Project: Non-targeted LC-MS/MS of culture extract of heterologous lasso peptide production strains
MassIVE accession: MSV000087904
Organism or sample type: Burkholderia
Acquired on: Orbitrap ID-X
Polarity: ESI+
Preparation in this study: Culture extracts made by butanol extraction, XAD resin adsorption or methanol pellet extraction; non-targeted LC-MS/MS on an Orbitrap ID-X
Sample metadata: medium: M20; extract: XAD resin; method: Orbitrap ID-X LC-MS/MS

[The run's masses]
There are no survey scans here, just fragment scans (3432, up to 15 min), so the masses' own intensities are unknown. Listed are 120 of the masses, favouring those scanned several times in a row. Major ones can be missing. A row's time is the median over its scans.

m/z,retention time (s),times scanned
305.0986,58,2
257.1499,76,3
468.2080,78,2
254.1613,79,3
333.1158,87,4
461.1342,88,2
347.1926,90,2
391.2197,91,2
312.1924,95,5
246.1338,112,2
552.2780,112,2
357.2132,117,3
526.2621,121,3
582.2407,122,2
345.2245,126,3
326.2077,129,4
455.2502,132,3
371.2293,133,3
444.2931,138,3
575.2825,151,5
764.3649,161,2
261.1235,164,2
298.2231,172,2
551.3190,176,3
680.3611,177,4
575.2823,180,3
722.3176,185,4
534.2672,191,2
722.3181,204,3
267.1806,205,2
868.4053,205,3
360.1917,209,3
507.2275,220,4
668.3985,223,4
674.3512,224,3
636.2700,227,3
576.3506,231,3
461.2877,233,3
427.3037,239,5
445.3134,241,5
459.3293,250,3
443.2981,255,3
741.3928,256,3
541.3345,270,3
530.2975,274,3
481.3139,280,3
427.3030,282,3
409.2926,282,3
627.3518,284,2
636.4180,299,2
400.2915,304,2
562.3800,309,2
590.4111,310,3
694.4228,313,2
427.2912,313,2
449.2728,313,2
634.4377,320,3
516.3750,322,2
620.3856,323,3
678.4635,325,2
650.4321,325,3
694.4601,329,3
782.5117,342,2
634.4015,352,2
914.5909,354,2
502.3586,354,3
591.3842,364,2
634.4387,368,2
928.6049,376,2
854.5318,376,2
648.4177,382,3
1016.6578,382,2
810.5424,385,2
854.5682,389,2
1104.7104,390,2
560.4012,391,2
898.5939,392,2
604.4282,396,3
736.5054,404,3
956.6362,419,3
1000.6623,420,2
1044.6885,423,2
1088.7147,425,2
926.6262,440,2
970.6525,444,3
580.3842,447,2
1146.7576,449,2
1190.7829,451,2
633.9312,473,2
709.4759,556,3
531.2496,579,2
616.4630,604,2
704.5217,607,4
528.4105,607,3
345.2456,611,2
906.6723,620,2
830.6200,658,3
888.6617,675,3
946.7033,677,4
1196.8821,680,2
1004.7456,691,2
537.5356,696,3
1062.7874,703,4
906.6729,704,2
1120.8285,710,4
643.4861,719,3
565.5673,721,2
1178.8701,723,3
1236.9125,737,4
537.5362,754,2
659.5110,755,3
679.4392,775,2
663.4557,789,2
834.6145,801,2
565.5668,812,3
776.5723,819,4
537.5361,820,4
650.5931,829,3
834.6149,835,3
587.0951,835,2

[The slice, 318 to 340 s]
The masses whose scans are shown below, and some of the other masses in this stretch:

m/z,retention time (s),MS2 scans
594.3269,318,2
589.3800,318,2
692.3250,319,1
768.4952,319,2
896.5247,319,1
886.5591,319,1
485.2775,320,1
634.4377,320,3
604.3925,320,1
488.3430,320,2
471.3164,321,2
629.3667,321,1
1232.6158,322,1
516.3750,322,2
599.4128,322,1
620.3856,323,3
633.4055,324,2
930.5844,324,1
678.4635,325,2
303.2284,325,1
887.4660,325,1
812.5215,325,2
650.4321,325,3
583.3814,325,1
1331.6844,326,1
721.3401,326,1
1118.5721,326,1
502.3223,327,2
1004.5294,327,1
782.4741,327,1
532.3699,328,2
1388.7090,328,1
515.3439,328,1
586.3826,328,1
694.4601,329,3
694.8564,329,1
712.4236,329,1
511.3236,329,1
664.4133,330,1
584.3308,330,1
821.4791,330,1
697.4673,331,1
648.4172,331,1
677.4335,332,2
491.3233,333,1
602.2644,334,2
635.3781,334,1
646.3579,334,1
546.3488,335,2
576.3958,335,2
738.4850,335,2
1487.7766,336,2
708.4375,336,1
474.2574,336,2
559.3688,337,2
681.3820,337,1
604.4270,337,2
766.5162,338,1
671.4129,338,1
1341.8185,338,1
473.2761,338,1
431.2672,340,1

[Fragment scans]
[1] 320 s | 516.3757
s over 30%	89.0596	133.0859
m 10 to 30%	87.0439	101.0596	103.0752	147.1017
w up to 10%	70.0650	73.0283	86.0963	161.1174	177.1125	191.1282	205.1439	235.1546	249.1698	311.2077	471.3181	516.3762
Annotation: Ion C24H54NO10+, likely [M+NH4]+ of C24H50O10; structure open. Class: Organooxygen compounds.

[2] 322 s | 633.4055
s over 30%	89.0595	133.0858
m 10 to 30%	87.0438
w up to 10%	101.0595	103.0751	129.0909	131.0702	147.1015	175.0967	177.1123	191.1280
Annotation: Best ion formula, uncertain: C29H61O14+. Class: Organooxygen compounds.

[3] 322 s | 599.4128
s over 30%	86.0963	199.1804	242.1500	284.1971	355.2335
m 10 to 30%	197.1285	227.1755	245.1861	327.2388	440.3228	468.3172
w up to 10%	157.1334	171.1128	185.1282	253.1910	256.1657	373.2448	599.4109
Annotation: Low-mass fragments fit 171.1128 C8H15N2O2+, 157.1334 C8H17N2O+, 86.0963 C5H12N+. Possible markers: 86.0963 (leucine or isoleucine immonium). Tentative formulas, best first: C29H55N6O7+, score 0.21.

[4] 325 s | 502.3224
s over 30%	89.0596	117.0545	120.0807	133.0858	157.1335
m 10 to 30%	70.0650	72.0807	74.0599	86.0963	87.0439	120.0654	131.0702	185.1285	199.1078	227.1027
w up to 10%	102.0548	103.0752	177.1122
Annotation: Composition C22H48NO11+; not identified further. A better scan would help confirm this.

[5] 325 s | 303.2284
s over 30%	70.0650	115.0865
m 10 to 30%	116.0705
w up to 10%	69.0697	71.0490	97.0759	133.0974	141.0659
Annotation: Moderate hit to 3-hydroxydecanoyl ornithine, CCCCCCCC(O)CC(=O)NC(CCCN)C(=O)O; C15H30N2O4 as [M+H]+. The formula is firmer than the structure.

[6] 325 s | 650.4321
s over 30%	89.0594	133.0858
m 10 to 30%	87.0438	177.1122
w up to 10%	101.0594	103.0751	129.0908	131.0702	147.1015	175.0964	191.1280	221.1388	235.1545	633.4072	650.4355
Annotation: Ion C29H64NO14+, likely [M+NH4]+ of C29H60O14; structure open. Class: Organooxygen compounds.

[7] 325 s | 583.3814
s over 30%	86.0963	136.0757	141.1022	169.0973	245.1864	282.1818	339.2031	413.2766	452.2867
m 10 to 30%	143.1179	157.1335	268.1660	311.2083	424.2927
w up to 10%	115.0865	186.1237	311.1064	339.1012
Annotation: Ion C28H51N6O7+, likely [M+H]+ of C28H50N6O7; structure open.

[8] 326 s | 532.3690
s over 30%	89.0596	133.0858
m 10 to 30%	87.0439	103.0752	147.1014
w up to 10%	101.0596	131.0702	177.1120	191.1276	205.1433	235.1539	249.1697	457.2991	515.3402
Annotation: Ion C24H54NO11+, likely [M+NH4]+ of C24H50O11; structure open. Class: Organooxygen compounds.
Possible structures for C24H50O11 [M+NH4]+ (probability): COCCOCCOCCOCCOCCOCCOCCOCCOCCOCCOC(C)C 0.11; none of these 0.89

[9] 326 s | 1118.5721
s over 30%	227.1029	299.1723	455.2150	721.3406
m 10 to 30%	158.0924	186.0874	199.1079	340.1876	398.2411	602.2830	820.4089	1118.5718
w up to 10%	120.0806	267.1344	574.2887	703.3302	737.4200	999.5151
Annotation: Low-mass fragments fit 158.0924 C6H12N3O2+, 120.0806 C8H10N+.

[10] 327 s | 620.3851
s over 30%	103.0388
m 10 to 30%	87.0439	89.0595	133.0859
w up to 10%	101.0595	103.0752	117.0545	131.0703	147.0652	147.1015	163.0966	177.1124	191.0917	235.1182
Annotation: Ion C27H58NO14+, likely [M+NH4]+ of C27H54O14; structure open. Class: Carboxylic acids and derivatives.

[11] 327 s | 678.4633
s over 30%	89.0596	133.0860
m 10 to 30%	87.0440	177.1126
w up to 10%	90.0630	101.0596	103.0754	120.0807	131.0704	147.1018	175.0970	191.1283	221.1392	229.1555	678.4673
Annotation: Ion C31H68NO14+, likely [M+NH4]+ of C31H64O14; structure open. Class: Organooxygen compounds.

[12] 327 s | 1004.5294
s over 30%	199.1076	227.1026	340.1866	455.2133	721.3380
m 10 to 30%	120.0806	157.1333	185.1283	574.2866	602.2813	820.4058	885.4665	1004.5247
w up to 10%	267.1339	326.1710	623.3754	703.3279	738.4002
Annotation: Low-mass fragments fit 157.1333 C8H17N2O+, 120.0806 C8H10N+.

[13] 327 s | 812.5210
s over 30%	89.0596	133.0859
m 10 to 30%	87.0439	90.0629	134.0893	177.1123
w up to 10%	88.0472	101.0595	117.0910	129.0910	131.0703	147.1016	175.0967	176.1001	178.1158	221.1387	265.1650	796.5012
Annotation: Ion C36H78NO18+, likely [M+NH4]+ of C36H74O18; structure open. Class: Organooxygen compounds. A better scan would help confirm this.
Possible structures for C36H74O18 [M+NH4]+ (probability): CCC(COCCOCCOCCOCCOCCO)(COCCOCCOCCOCCOCCO)COCCOCCOCCOCCOCCO 0.29; CCC(COCCOCCOCCOCCO)(COCCOCCOCCOCCO)COCCOCCOCCOCCOCCOCCOCCO (in silico) 0.04; CCC(CO)(COCCOCCOCCOCCOCCOCCOCCO)COCCOCCOCCOCCOCCOCCOCCOCCO (in silico) 0.03; none of these 0.64

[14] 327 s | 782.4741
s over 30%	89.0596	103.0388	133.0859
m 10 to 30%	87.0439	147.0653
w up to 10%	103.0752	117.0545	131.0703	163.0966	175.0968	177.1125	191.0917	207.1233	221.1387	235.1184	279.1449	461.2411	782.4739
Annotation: Assigned product ions: 103.0388 C4H7O3+, 89.0596 C4H9O2+, 87.0439 C4H7O2+. Ion C34H72NO18+, likely [M+NH4]+ of C34H68O18; structure open.

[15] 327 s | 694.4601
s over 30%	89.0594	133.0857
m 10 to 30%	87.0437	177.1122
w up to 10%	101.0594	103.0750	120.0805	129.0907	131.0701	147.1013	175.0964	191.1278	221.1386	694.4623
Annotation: Fragment formulas: 177.1122 C8H17O4+, 147.1013 C7H15O3+, 103.0750 C5H11O2+, 101.0594 C5H9O2+, 89.0594 C4H9O2+, 87.0437 C4H7O2+. Ion C31H68NO15+, likely [M+NH4]+ of C31H64O15; structure open.

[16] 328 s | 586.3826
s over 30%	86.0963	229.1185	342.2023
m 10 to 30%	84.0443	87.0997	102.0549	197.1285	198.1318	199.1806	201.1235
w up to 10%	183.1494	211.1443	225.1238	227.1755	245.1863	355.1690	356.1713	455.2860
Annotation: Ion C28H52N5O8+, likely [M+H]+ of C28H51N5O8; structure open.

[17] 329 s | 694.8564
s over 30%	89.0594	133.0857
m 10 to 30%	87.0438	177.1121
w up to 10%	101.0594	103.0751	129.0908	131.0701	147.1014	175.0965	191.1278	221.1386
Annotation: Low-mass fragments fit 147.1014 C7H15O3+, 89.0594 C4H9O2+, 87.0438 C4H7O2+. Possible markers: 89.0594 (polyethylene glycol unit).

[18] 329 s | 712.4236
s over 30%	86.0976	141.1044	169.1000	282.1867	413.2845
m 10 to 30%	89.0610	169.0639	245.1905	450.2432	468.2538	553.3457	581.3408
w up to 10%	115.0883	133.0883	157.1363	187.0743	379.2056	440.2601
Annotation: Best ion formula, uncertain: C33H58N7O10+.

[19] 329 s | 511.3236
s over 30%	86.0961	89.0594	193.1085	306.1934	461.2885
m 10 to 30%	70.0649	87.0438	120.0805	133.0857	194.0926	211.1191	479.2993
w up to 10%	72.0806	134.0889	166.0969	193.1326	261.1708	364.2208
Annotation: Low-mass fragments fit 120.0805 C8H10N+, 89.0594 C4H9O2+, 87.0438 C4H7O2+, 86.0961 C5H12N+, 70.0649 C4H8N+. Possible markers: 89.0594 (polyethylene glycol unit), 86.0961 (leucine or isoleucine immonium), 70.0649 (proline immonium).

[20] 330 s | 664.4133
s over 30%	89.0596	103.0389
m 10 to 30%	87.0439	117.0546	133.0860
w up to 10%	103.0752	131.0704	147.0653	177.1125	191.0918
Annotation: Ion C29H62NO15+, likely [M+NH4]+ of C29H58O15; structure open.

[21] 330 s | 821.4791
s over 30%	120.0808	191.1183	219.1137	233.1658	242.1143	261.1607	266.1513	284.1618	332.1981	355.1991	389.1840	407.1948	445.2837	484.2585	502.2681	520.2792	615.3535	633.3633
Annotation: Low-mass fragments fit 120.0808 C8H10N+. Possible markers: 120.0808 (phenylalanine immonium).

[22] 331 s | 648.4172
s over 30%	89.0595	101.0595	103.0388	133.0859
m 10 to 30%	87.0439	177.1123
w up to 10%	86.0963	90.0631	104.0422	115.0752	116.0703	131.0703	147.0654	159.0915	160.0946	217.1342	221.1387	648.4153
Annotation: Ion C29H62NO14+, likely [M+NH4]+ of C29H58O14; structure open. Class: Carboxylic acids and derivatives.
Possible structures for C29H58O14 [M+NH4]+ (probability): COCCOCCOCCOCCOCCOCCOCCOCCOCCOCCOCCOCC(=O)OC(C)(C)C 0.17; COC(=O)CCOCCOCCOCCOCCOCCOCCOCCOCCOCCOCCOCCOC(C)C 0.10; none of these 0.73

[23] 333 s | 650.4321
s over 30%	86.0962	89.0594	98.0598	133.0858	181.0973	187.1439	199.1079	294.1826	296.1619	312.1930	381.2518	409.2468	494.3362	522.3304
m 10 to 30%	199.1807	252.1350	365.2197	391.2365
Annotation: Composition C29H64NO14+; not identified further. A better scan would help confirm this.

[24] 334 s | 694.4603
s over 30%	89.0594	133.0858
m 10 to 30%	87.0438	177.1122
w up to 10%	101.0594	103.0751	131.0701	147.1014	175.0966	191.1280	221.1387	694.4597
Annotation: Fragment formulas: 89.0594 C4H9O2+, 87.0438 C4H7O2+. Ion C31H68NO15+, likely [M+NH4]+ of C31H64O15; structure open. Class: Organooxygen compounds.

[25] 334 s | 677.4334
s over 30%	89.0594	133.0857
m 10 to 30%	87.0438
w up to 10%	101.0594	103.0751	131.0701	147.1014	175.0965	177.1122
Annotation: Appears at about the same time as scan 15, and the two masses fit one molecule, C31H64O15, as [M+NH4]+ there and [M+H]+ here. So this ion is probably C31H65O15+.

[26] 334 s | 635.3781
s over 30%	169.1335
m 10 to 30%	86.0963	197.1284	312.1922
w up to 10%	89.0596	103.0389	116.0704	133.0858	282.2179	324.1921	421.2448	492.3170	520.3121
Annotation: Assigned ions: 197.1284 C10H17N2O2+, 169.1335 C9H17N2O+. Ion C31H51N6O8+, likely [M+H]+ of C31H50N6O8; structure open. Class: Polypeptides.

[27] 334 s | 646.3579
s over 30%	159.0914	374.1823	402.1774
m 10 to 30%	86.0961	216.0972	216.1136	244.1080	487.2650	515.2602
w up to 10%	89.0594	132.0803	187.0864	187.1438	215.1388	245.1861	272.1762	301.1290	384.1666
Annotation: Ion C31H48N7O8+, likely [M+H]+ of C31H47N7O8; structure open. Class: Polypeptides.

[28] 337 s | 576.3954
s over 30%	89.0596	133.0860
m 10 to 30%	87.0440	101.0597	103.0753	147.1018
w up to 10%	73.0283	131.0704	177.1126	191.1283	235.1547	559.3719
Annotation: Ion C26H58NO12+, likely [M+NH4]+ of C26H54O12; structure open. Class: Organooxygen compounds.
Possible structures for C26H54O12 [M+NH4]+ (probability): COCCOCCOCCOCCOCCOCCOCCOCCOCCOCCOCCOC(C)C 0.21; CCCOCCOCCOCCOCCOCCOCCOCCOCCOCCOCCOCCOC 0.09; CCCOCCOCCOCCOCC(COCCOCCOCCOC)OCCOCCOCCOC 0.04; none of these 0.66

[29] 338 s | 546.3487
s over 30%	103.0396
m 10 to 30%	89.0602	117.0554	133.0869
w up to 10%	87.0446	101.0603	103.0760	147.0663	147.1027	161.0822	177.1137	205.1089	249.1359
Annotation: Ion C24H52NO12+, likely [M+NH4]+ of C24H48O12; structure open. Class: Carboxylic acids and derivatives.

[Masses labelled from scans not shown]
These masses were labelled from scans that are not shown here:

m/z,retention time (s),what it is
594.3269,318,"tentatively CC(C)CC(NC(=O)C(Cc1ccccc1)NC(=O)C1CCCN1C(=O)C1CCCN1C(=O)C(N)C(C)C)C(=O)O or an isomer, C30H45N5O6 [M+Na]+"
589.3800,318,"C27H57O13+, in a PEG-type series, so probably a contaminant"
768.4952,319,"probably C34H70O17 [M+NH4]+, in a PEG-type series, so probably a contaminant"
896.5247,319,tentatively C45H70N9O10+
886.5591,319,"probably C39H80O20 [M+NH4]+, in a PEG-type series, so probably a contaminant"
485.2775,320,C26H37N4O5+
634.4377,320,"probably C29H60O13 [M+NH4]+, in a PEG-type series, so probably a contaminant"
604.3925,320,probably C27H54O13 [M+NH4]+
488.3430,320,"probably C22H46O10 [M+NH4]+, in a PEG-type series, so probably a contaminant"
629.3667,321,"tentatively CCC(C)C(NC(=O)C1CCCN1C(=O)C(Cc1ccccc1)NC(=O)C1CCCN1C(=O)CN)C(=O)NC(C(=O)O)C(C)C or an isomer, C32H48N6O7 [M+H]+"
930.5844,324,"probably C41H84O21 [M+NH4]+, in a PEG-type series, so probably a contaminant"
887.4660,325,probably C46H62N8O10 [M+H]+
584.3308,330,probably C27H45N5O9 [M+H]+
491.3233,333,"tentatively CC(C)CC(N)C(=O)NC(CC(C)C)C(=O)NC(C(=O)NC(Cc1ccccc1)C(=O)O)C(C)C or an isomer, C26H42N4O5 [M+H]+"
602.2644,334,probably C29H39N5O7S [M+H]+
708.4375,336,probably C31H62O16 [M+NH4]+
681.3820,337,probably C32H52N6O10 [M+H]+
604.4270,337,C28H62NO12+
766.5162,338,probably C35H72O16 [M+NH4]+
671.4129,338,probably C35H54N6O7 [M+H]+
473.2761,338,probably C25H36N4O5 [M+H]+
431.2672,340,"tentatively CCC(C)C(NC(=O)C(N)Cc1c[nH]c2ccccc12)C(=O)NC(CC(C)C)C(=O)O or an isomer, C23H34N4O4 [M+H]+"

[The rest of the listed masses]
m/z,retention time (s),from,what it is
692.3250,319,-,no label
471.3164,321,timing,"probably [M+H]+ of the molecule that gives 488.3430 (C22H46O10), in a PEG-type series, so probably a contaminant"
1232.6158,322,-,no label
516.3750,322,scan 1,probably C24H50O10 [M+NH4]+
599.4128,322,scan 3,no label
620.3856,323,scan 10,probably C27H54O14 [M+NH4]+
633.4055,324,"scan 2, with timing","probably [M+H]+ of the molecule that gives 650.4321 (C29H60O14), in a PEG-type series, so probably a contaminant"
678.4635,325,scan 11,"probably C31H64O14 [M+NH4]+, in a PEG-type series, so probably a contaminant"
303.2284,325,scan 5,"tentatively 3-hydroxydecanoyl ornithine or an isomer, C15H30N2O4 [M+H]+"
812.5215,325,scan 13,"probably C36H74O18 [M+NH4]+, in a PEG-type series, so probably a contaminant"
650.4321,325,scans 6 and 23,"probably C29H60O14 [M+NH4]+, in a PEG-type series, so probably a contaminant"
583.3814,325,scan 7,probably C28H50N6O7 [M+H]+
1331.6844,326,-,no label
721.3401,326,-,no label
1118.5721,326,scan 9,no label
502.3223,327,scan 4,"probably C22H48NO11+, in a PEG-type series, so probably a contaminant"
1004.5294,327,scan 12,no label
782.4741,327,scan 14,probably C34H68O18 [M+NH4]+
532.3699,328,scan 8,"probably C24H50O11 [M+NH4]+, in a PEG-type series, so probably a contaminant"
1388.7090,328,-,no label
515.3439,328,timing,"probably [M+H]+ of the molecule that gives 532.3699 (C24H50O11), in a PEG-type series, so probably a contaminant"
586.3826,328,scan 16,probably C28H51N5O8 [M+H]+
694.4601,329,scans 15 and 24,"probably C31H64O15 [M+NH4]+, in a PEG-type series, so probably a contaminant"
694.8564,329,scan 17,no label
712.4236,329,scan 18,tentatively C33H58N7O10+
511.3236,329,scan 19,no label
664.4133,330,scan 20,probably C29H58O15 [M+NH4]+
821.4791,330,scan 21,no label
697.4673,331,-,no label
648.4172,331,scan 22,probably C29H58O14 [M+NH4]+
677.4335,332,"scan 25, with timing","probably [M+H]+ of the molecule that gives 694.4601 (C31H64O15), in a PEG-type series, so probably a contaminant"
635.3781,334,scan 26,probably C31H50N6O8 [M+H]+
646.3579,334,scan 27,probably C31H47N7O8 [M+H]+
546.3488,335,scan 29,"probably C24H48O12 [M+NH4]+, in a PEG-type series, so probably a contaminant"
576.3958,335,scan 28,"probably C26H54O12 [M+NH4]+, in a PEG-type series, so probably a contaminant"
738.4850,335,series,"likely a PEG-type polymer or detergent, one of a series with steps of C2H4O"
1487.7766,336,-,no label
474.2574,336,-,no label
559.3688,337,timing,"probably [M+H]+ of the molecule that gives 576.3958 (C26H54O12), in a PEG-type series, so probably a contaminant"
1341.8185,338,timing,probably [2M+H]+ of the molecule that gives 671.4129 (C35H54N6O7)

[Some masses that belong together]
- At 320 s, 2 masses probably come from one molecule, C22H46O10, in a PEG-type series, so probably a contaminant: 488.3430 [M+NH4]+ and 471.3164 [M+H]+.
- At 325 s, 2 masses probably come from one molecule, C29H60O14, in a PEG-type series, so probably a contaminant: 650.4321 [M+NH4]+ and 633.4055 [M+H]+.
- At 328 s, 2 masses probably come from one molecule, C24H50O11, in a PEG-type series, so probably a contaminant: 532.3699 [M+NH4]+ and 515.3439 [M+H]+.
- At 329 s, 2 masses probably come from one molecule, C31H64O15, in a PEG-type series, so probably a contaminant: 694.4601 [M+NH4]+ and 677.4335 [M+H]+.
- At 335 s, 2 masses probably come from one molecule, C26H54O12, in a PEG-type series, so probably a contaminant: 576.3958 [M+NH4]+ and 559.3688 [M+H]+.
- At 338 s, 2 masses probably come from one molecule, C35H54N6O7: 671.4129 [M+H]+ and 1341.8185 [2M+H]+.